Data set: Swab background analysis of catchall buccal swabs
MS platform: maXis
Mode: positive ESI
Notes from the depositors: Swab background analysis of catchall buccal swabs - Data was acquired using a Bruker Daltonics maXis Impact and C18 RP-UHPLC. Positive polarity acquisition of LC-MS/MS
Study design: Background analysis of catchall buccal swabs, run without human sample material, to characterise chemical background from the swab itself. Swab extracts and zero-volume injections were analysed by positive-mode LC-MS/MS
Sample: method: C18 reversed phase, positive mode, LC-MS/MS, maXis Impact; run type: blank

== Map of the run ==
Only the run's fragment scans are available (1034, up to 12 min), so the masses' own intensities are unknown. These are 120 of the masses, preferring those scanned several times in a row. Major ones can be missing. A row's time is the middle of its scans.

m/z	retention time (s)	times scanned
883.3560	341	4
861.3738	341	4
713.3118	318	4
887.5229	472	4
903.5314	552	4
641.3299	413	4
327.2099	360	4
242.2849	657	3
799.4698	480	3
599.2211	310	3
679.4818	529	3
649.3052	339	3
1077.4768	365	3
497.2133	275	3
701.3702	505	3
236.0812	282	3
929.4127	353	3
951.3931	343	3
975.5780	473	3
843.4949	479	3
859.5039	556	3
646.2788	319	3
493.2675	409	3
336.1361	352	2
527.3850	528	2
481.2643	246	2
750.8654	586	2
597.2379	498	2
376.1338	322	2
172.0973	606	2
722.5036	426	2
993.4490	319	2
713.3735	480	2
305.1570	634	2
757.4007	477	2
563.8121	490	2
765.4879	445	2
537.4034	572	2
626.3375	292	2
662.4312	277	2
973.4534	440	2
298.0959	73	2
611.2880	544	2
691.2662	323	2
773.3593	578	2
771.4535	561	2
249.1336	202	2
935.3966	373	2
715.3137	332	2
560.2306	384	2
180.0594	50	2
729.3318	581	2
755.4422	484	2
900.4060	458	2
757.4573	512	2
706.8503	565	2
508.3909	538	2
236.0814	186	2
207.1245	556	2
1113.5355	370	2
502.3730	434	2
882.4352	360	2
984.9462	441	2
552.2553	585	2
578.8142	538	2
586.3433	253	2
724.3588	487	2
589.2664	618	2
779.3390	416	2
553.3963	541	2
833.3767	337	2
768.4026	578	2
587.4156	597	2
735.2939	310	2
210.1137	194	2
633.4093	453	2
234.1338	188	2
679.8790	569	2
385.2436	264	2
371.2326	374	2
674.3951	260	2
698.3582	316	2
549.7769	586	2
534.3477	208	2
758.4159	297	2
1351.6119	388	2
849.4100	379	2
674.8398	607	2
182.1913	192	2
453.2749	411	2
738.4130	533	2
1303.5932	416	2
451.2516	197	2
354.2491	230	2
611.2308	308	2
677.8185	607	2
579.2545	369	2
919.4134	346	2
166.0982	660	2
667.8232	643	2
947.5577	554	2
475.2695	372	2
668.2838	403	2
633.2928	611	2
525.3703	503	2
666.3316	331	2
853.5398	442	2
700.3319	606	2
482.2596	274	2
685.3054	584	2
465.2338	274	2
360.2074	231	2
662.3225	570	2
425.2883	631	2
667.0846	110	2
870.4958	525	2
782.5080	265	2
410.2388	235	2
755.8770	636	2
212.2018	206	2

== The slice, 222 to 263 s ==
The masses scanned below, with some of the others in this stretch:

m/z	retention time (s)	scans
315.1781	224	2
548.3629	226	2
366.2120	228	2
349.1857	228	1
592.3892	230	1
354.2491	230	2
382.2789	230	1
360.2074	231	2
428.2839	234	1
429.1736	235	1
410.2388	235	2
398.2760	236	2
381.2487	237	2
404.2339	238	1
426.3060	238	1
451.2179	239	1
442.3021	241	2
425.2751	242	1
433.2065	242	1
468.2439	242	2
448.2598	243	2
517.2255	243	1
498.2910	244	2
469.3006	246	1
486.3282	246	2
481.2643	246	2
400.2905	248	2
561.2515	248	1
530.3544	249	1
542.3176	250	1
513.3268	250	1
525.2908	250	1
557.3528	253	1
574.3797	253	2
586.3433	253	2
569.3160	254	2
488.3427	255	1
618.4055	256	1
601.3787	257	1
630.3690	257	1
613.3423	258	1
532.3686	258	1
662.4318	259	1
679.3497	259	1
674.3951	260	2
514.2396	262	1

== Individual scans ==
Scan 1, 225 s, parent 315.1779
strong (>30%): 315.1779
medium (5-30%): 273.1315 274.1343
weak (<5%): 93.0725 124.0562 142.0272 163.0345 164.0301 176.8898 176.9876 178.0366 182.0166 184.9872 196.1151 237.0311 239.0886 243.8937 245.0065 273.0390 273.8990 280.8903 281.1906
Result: Precursor loses H2S to 281.1906, C3H6 to 273.1315. No confident formula. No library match.

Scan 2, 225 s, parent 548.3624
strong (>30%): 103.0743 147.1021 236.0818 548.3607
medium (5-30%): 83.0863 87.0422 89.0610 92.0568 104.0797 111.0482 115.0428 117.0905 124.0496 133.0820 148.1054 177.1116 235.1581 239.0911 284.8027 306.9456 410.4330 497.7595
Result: By mass alone: 89.0610 C4H9O2+, 83.0863 C6H11+. No confident formula. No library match.

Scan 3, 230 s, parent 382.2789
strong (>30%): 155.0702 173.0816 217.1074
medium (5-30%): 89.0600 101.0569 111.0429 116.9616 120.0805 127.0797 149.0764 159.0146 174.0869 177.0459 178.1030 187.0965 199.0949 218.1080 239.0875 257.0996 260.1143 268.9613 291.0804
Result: By mass alone: 89.0600 C4H9O2+. Formula candidates: C18H40NO7+ 0.22. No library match.

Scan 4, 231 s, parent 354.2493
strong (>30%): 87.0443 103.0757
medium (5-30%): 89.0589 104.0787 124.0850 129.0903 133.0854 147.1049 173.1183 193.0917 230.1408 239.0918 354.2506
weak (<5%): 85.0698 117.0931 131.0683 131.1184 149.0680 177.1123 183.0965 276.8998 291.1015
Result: C16H36NO7+; most likely C16H32O7 as [M+NH4]+. No structure assigned. Class: Organooxygen compounds.
Fragment ions: 87.0443 C4H7O2+; 89.0589 C4H9O2+; 103.0757 C5H11O2+; 129.0903 C7H13O2+; 133.0854 C6H13O3+; 173.1183 C9H17O3+; 177.1123 C8H17O4+; 354.2506 C16H36NO7+ precursor

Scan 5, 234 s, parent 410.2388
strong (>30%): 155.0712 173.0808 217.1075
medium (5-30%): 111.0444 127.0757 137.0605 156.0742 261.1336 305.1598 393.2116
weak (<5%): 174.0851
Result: C18H36NO9+; most likely C18H32O9 as [M+NH4]+. No structure assigned.
Structure candidates for C18H32O9 [M+NH4]+, most likely first: O=C1CCCCC(=O)OCCOCCOCCOCCOCCOCCO1 (in silico) 0.12; something else 0.88
Fragment ions: 111.0444 C6H7O2+; 127.0757 C7H11O2+; 137.0605 C8H9O2+; 173.0808 C8H13O4+; 217.1075 C10H17O5+; 261.1336 C12H21O6+; 305.1598 C14H25O7+; 393.2116 C18H33O9+ loss of NH3

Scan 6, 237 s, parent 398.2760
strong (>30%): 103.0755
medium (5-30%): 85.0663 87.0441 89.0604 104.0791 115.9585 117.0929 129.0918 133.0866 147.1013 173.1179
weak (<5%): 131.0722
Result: Tentatively C=CCOCCOCCOCCOCCOCCOCCOCCOC (C18H36O8, [M+NH4]+).
Structure candidates for C18H36O8 [M+NH4]+, most likely first: C=CCOCCOCCOCCOCCOCCOCCOCCOC 0.67; something else 0.33
Fragment ions: 85.0663 C5H9O+; 87.0441 C4H7O2+; 89.0604 C4H9O2+; 103.0755 C5H11O2+; 117.0929 C6H13O2+; 129.0918 C7H13O2+; 131.0722 C6H11O3+; 133.0866 C6H13O3+; 147.1013 C7H15O3+; 173.1179 C9H17O3+

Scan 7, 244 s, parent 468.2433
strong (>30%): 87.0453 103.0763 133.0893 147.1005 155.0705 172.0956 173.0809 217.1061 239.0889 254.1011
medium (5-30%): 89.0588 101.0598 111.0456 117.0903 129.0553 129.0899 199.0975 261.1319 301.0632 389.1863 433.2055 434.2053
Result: Composition C20H38NO11+; not identified further. A better scan would help confirm this.
Fragment ions: 87.0453 C4H7O2+; 89.0588 C4H9O2+; 101.0598 C5H9O2+; 103.0763 C5H11O2+; 111.0456 C6H7O2+; 117.0903 C6H13O2+; 129.0553 C6H9O3+; 129.0899 C7H13O2+; 147.1005 C7H15O3+; 172.0956 C8H14NO3+; 173.0809 C8H13O4+; 199.0975 C10H15O4+; 217.1061 C10H17O5+; 239.0889 C12H15O5+; 254.1011 C12H16NO5+; 261.1319 C12H21O6+; 433.2055 C20H33O10+ loss of H2O + NH3; 434.2053 C19H32NO10+

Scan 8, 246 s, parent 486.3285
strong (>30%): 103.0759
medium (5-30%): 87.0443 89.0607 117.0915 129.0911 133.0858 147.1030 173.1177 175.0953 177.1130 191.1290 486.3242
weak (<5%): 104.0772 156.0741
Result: Tentatively C=CCOCCOCCOCCOCCOCCOCCOCCOCCOCCOC (C22H44O10, [M+NH4]+).
Structure candidates for C22H44O10 [M+NH4]+, most likely first: C=CCOCCOCCOCCOCCOCCOCCOCCOCCOCCOC 0.59; something else 0.41
Fragment ions: 87.0443 C4H7O2+; 89.0607 C4H9O2+; 103.0759 C5H11O2+; 117.0915 C6H13O2+; 129.0911 C7H13O2+; 133.0858 C6H13O3+; 147.1030 C7H15O3+; 173.1177 C9H17O3+; 175.0953 C8H15O4+; 177.1130 C8H17O4+; 191.1290 C9H19O4+; 486.3242 C22H48NO10+ precursor

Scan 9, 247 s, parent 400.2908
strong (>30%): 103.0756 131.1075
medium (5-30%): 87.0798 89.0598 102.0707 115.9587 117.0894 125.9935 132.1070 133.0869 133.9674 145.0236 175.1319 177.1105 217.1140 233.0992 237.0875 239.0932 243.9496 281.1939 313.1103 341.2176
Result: Precursor loses C3H9N to 341.2176. By mass alone: 89.0598 C4H9O2+. No confident formula. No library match.

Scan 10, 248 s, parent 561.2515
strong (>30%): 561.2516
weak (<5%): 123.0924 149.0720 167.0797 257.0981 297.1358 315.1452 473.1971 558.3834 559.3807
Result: C24H42NaO13+; most likely C24H42O13 as [M+Na]+. No structure assigned. Class: Carboxylic acids and derivatives. Another ion of the same compound would help confirm this.
Fragment ions: 297.1358 C15H21O6+; 561.2516 C24H42NaO13+ precursor

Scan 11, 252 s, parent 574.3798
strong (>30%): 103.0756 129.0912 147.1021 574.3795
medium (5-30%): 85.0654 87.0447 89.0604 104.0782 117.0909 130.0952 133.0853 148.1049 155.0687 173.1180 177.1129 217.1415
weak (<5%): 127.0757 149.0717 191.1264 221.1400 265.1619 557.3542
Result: C26H56NO12+; most likely C26H52O12 as [M+NH4]+. No structure assigned. A better scan would help confirm this.
Structure candidates for C26H52O12 [M+NH4]+, most likely first: C=CCOCCOCCOCCOCCOCCOCCOCCOCCOCCOCCOCCOC 0.45; COCCOCCOCCOCCOCCOCCOCCOCCOCCOCCOC1CCCCO1 0.06; COCCOCCOCCOCCOCCOCCOCCOCCOCCOCCC(=O)OC(C)(C)C 0.04; something else 0.45
Fragment ions: 85.0654 C5H9O+; 87.0447 C4H7O2+; 89.0604 C4H9O2+; 103.0756 C5H11O2+; 117.0909 C6H13O2+; 127.0757 C7H11O2+; 129.0912 C7H13O2+; 133.0853 C6H13O3+; 147.1021 C7H15O3+; 173.1180 C9H17O3+; 177.1129 C8H17O4+; 191.1264 C9H19O4+; 217.1415 C11H21O4+; 221.1400 C10H21O5+; 557.3542 C26H53O12+ loss of NH3; 574.3795 C26H56NO12+ precursor

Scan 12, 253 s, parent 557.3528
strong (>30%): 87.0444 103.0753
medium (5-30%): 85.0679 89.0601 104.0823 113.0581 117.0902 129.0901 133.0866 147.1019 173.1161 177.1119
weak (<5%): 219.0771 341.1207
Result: Elutes with scan 11, and together they fit one molecule, C26H52O12, as [M+NH4]+ there and [M+H]+ here. Tentatively C=CCOCCOCCOCCOCCOCCOCCOCCOCCOCCOCCOCCOC (C26H52O12, [M+H]+).
Structure candidates for C26H52O12 [M+H]+, most likely first: C=CCOCCOCCOCCOCCOCCOCCOCCOCCOCCOCCOCCOC 0.58; COCCOCCOCCOCCOCCOCCOCCOCCOCCOCCOC1CCCCO1 0.06; C=COCCCOCCOCCOCCOCCOCCOCCOCCOCCOCCOCCOC 0.03; something else 0.33
Fragment ions: 87.0444 C4H7O2+; 89.0601 C4H9O2+; 103.0753 C5H11O2+; 113.0581 C6H9O2+; 117.0902 C6H13O2+; 129.0901 C7H13O2+; 133.0866 C6H13O3+; 147.1019 C7H15O3+; 173.1161 C9H17O3+; 177.1119 C8H17O4+

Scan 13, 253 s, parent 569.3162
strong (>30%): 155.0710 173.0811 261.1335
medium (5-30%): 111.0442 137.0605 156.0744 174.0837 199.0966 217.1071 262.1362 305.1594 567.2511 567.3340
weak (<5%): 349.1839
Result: C26H49O13+; most likely C26H48O13 as [M+H]+. No structure assigned.
Fragment ions: 111.0442 C6H7O2+; 137.0605 C8H9O2+; 173.0811 C8H13O4+; 199.0966 C10H15O4+; 217.1071 C10H17O5+; 261.1335 C12H21O6+; 305.1594 C14H25O7+; 349.1839 C16H29O8+

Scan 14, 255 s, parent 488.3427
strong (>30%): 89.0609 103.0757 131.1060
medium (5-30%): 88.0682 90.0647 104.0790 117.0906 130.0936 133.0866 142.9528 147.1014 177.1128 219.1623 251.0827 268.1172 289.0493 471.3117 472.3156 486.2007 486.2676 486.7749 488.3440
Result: C22H50NO10+; most likely C22H46O10 as [M+NH4]+. No structure assigned. A better scan would help confirm this.
Structure candidates for C22H46O10 [M+NH4]+, most likely first: CCCOCCOCCOCCOCCOCCOCCOCCOCCOCCOC 0.44; COCCOCCOCCOCCOCCOCCOCCOCCOCCOC(C)C 0.12; something else 0.44
Fragment ions: 89.0609 C4H9O2+; 103.0757 C5H11O2+; 117.0906 C6H13O2+; 131.1060 C7H15O2+; 133.0866 C6H13O3+; 147.1014 C7H15O3+; 177.1128 C8H17O4+; 471.3117 C22H47O10+ loss of NH3; 472.3156 C21H46NO10+ loss of CH4; 488.3440 C22H50NO10+ precursor

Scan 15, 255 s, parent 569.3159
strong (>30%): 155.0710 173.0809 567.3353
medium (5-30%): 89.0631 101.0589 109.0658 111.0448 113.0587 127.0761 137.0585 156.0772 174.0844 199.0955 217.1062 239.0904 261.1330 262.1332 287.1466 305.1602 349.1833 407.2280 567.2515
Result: Tentative composition C26H49O13+.
Fragment ions: 101.0589 C5H9O2+; 109.0658 C7H9O+; 111.0448 C6H7O2+; 113.0587 C6H9O2+; 127.0761 C7H11O2+; 137.0585 C8H9O2+; 173.0809 C8H13O4+; 199.0955 C10H15O4+; 217.1062 C10H17O5+; 239.0904 C12H15O5+; 261.1330 C12H21O6+; 305.1602 C14H25O7+; 349.1833 C16H29O8+; 407.2280 C19H35O9+

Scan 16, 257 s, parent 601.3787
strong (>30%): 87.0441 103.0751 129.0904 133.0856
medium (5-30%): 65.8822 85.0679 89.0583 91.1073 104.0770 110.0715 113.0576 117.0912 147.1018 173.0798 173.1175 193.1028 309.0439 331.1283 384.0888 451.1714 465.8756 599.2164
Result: Tentative composition C28H57O13+.
Structure candidates for C28H56O13 [M+H]+, most likely first: C=CCOCCOCCOCCOCCOCCOCCOCCOCCOCCOCCOCCOCCOC 0.08; COCCOCCOCCOCCOCCOCCOCCOCCOCCOCCOCCOC1CCCCO1 0.04; something else 0.88
Fragment ions: 87.0441 C4H7O2+; 89.0583 C4H9O2+; 103.0751 C5H11O2+; 117.0912 C6H13O2+; 129.0904 C7H13O2+; 133.0856 C6H13O3+; 147.1018 C7H15O3+; 173.0798 C8H13O4+; 173.1175 C9H17O3+; 193.1028 C15H13+

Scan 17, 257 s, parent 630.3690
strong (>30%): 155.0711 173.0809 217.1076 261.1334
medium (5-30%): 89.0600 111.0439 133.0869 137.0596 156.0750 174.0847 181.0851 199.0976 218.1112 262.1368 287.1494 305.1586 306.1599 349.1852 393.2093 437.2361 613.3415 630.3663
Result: C28H56NO14+; most likely C28H52O14 as [M+NH4]+. No structure assigned.
Fragment ions: 89.0600 C4H9O2+; 111.0439 C6H7O2+; 133.0869 C6H13O3+; 137.0596 C8H9O2+; 173.0809 C8H13O4+; 181.0851 C10H13O3+; 199.0976 C10H15O4+; 217.1076 C10H17O5+; 261.1334 C12H21O6+; 287.1494 C14H23O6+; 305.1586 C14H25O7+; 349.1852 C16H29O8+; 393.2093 C18H33O9+; 437.2361 C20H37O10+; 613.3415 C28H53O14+ loss of NH3; 630.3663 C28H56NO14+ precursor

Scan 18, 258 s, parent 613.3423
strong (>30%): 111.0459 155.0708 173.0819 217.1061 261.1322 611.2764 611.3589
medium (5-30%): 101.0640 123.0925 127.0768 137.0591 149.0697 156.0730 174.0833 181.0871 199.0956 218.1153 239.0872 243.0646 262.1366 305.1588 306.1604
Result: Comes out with scan 17, and the two masses fit one molecule, C28H52O14, as [M+NH4]+ there and [M+H]+ here. The ion is then C28H53O14+.
Structure candidates for C28H52O14 [M+H]+, most likely first: C=COCCOCCOCCOCCOCCOCCOCCOCCOCCOCCOC(=O)CCCCC(=O)O 0.10; CC(C)(C)OC(=O)COCCOCCOCCOCCOCCOCCOCCOCCOC(=O)CCCCC(=O)O 0.07; CCCC(=O)OCCOCCOCCOCCOCCOCCOCCOCCOCCOC(=O)CCCCC(=O)O 0.05; something else 0.78
Fragment ions: 111.0459 C6H7O2+; 127.0768 C7H11O2+; 137.0591 C8H9O2+; 173.0819 C8H13O4+; 181.0871 C10H13O3+; 199.0956 C10H15O4+; 217.1061 C10H17O5+; 239.0872 C19H11+; 243.0646 C14H11O4+; 261.1322 C12H21O6+; 305.1588 C14H25O7+

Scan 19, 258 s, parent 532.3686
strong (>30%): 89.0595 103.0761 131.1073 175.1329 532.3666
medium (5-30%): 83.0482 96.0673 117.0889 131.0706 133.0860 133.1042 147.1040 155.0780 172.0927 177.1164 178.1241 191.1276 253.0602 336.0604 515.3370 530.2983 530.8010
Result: Composition C24H54NO11+; not identified further. A better scan would help confirm this.
Fragment ions: 83.0482 C5H7O+; 89.0595 C4H9O2+; 103.0761 C5H11O2+; 131.0706 C6H11O3+; 131.1073 C7H15O2+; 133.0860 C6H13O3+; 175.1329 C9H19O3+; 178.1241 C11H16NO+; 191.1276 C9H19O4+; 532.3666 C24H54NO11+ precursor

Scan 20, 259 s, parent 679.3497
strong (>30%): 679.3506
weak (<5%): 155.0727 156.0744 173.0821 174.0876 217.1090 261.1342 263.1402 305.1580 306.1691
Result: C30H56NaO15+; most likely C30H56O15 as [M+Na]+. No structure assigned. Another ion of the same compound would help confirm this.
Fragment ions: 173.0821 C8H13O4+; 217.1090 C10H17O5+; 679.3506 C30H56NaO15+ precursor

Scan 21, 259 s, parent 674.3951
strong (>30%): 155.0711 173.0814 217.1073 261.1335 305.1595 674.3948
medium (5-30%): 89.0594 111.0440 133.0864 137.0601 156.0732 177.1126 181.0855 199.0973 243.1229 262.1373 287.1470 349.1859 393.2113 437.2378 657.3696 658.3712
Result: Comes out with scan 20, and together they fit one molecule, C30H56O15, as [M+Na]+ there and [M+NH4]+ here. The ion is then C30H60NO15+.
Fragment ions: 89.0594 C4H9O2+; 111.0440 C6H7O2+; 133.0864 C6H13O3+; 137.0601 C8H9O2+; 173.0814 C8H13O4+; 177.1126 C8H17O4+; 181.0855 C10H13O3+; 199.0973 C10H15O4+; 217.1073 C10H17O5+; 243.1229 C12H19O5+; 261.1335 C12H21O6+; 287.1470 C14H23O6+; 305.1595 C14H25O7+; 349.1859 C16H29O8+; 393.2113 C18H33O9+; 437.2378 C20H37O10+; 657.3696 C30H57O15+ loss of NH3; 674.3948 C30H60NO15+ precursor

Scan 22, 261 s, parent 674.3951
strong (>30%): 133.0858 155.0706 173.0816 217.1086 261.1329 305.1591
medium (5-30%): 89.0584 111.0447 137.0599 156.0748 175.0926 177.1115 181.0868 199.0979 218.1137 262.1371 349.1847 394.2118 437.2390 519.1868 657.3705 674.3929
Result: Elutes with scan 20, and the two masses fit one molecule, C30H56O15, as [M+Na]+ there and [M+NH4]+ here. The ion is then C30H60NO15+.
Fragment ions: 89.0584 C4H9O2+; 111.0447 C6H7O2+; 133.0858 C6H13O3+; 137.0599 C8H9O2+; 173.0816 C8H13O4+; 177.1115 C8H17O4+; 181.0868 C10H13O3+; 199.0979 C10H15O4+; 217.1086 C10H17O5+; 261.1329 C12H21O6+; 305.1591 C14H25O7+; 349.1847 C16H29O8+; 394.2118 C17H32NO9+; 437.2390 C20H37O10+; 657.3705 C30H57O15+ loss of NH3

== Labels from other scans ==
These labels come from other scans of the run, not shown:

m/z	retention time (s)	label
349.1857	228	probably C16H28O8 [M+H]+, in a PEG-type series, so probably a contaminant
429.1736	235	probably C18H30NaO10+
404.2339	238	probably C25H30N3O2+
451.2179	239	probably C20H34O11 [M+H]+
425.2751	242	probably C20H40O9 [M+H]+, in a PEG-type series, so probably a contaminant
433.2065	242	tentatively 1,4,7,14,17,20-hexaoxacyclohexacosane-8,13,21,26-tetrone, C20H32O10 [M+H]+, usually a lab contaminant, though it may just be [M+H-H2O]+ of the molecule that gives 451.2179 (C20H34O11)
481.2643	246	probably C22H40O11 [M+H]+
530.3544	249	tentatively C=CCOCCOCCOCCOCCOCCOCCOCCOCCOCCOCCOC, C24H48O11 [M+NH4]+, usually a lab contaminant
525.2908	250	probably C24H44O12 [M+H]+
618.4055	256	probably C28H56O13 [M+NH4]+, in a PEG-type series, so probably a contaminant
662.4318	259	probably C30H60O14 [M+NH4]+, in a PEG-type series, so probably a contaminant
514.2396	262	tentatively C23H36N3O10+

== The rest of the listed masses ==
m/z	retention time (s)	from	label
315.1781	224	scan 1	unknown
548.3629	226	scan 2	unknown
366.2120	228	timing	probably [M+NH4]+ of the molecule that gives 349.1857 (C16H28O8), in a PEG-type series, so probably a contaminant
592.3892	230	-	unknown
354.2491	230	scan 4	probably C16H32O7 [M+NH4]+, in a PEG-type series, so probably a contaminant
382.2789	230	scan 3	unknown
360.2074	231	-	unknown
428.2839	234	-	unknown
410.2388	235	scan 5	probably C18H32O9 [M+NH4]+
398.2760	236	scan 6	tentatively C=CCOCCOCCOCCOCCOCCOCCOCCOC, C18H36O8 [M+NH4]+, usually a lab contaminant
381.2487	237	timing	probably [M+H]+ of the molecule that gives 398.2760 (tentatively C=CCOCCOCCOCCOCCOCCOCCOCCOC), usually a lab contaminant
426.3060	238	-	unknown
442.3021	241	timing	probably [M+NH4]+ of the molecule that gives 425.2751 (C20H40O9), in a PEG-type series, so probably a contaminant
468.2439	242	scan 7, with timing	probably [M+NH4]+ of the molecule that gives 451.2179 (C20H34O11)
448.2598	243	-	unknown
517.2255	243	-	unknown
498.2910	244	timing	probably [M+NH4]+ of the molecule that gives 481.2643 (C22H40O11)
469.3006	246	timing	probably [M+H]+ of the molecule that gives 486.3282 (tentatively C=CCOCCOCCOCCOCCOCCOCCOCCOCCOCCOC), usually a lab contaminant
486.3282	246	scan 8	tentatively C=CCOCCOCCOCCOCCOCCOCCOCCOCCOCCOC, C22H44O10 [M+NH4]+, usually a lab contaminant
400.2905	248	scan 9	unknown
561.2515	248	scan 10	probably C24H42O13 [M+Na]+
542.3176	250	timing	probably [M+NH4]+ of the molecule that gives 525.2908 (C24H44O12)
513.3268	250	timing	probably [M+H]+ of the molecule that gives 530.3544 (tentatively C=CCOCCOCCOCCOCCOCCOCCOCCOCCOCCOCCOC), usually a lab contaminant
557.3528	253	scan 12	tentatively C=CCOCCOCCOCCOCCOCCOCCOCCOCCOCCOCCOCCOC, C26H52O12 [M+H]+, usually a lab contaminant
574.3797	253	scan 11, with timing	probably [M+NH4]+ of the molecule that gives 557.3528 (tentatively C=CCOCCOCCOCCOCCOCCOCCOCCOCCOCCOCCOCCOC), usually a lab contaminant
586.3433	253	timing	probably [M+NH4]+ of the molecule that gives 569.3160 (C26H48O13)
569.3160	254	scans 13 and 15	probably C26H48O13 [M+H]+
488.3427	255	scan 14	probably C22H46O10 [M+NH4]+
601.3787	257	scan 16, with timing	probably [M+H]+ of the molecule that gives 618.4055 (C28H56O13), in a PEG-type series, so probably a contaminant
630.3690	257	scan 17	probably C28H52O14 [M+NH4]+, in a PEG-type series, so probably a contaminant
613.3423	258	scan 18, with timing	probably [M+H]+ of the molecule that gives 630.3690 (C28H52O14), in a PEG-type series, so probably a contaminant
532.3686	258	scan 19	probably C24H54NO11+
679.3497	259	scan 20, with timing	probably [M+Na]+ of the molecule that gives 674.3951 (C30H56O15), in a PEG-type series, so probably a contaminant
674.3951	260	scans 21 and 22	probably C30H56O15 [M+NH4]+, in a PEG-type series, so probably a contaminant

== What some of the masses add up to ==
- At 228 s, 2 masses probably come from one molecule, C16H28O8, in a PEG-type series, so probably a contaminant: 349.1857 [M+H]+ and 366.2120 [M+NH4]+.
- At 236 s, 2 masses probably come from one molecule, tentatively C=CCOCCOCCOCCOCCOCCOCCOCCOC (C18H36O8), usually a lab contaminant: 398.2760 [M+NH4]+ and 381.2487 [M+H]+.
- At 239 s, 2 masses probably come from one molecule, C20H34O11: 451.2179 [M+H]+ and 468.2439 [M+NH4]+.
- At 242 s, 2 masses probably come from one molecule, C20H40O9, in a PEG-type series, so probably a contaminant: 425.2751 [M+H]+ and 442.3021 [M+NH4]+.
- At 246 s, 2 masses probably come from one molecule, tentatively C=CCOCCOCCOCCOCCOCCOCCOCCOCCOCCOC (C22H44O10), usually a lab contaminant: 486.3282 [M+NH4]+ and 469.3006 [M+H]+.
- At 246 s, 2 masses probably come from one molecule, C22H40O11: 481.2643 [M+H]+ and 498.2910 [M+NH4]+.
- At 249 s, 2 masses probably come from one molecule, tentatively C=CCOCCOCCOCCOCCOCCOCCOCCOCCOCCOCCOC (C24H48O11), usually a lab contaminant: 530.3544 [M+NH4]+ and 513.3268 [M+H]+.
- At 250 s, 2 masses probably come from one molecule, C24H44O12: 525.2908 [M+H]+ and 542.3176 [M+NH4]+.
- At 253 s, 2 masses probably come from one molecule, tentatively C=CCOCCOCCOCCOCCOCCOCCOCCOCCOCCOCCOCCOC (C26H52O12), usually a lab contaminant: 557.3528 [M+H]+ and 574.3797 [M+NH4]+.
- At 254 s, 2 masses probably come from one molecule, C26H48O13: 569.3160 [M+H]+ and 586.3433 [M+NH4]+.
- At 256 s, 2 masses probably come from one molecule, C28H56O13, in a PEG-type series, so probably a contaminant: 618.4055 [M+NH4]+ and 601.3787 [M+H]+.
- At 257 s, 2 masses probably come from one molecule, C28H52O14, in a PEG-type series, so probably a contaminant: 630.3690 [M+NH4]+ and 613.3423 [M+H]+.
- At 260 s, 2 masses probably come from one molecule, C30H56O15, in a PEG-type series, so probably a contaminant: 674.3951 [M+NH4]+ and 679.3497 [M+Na]+.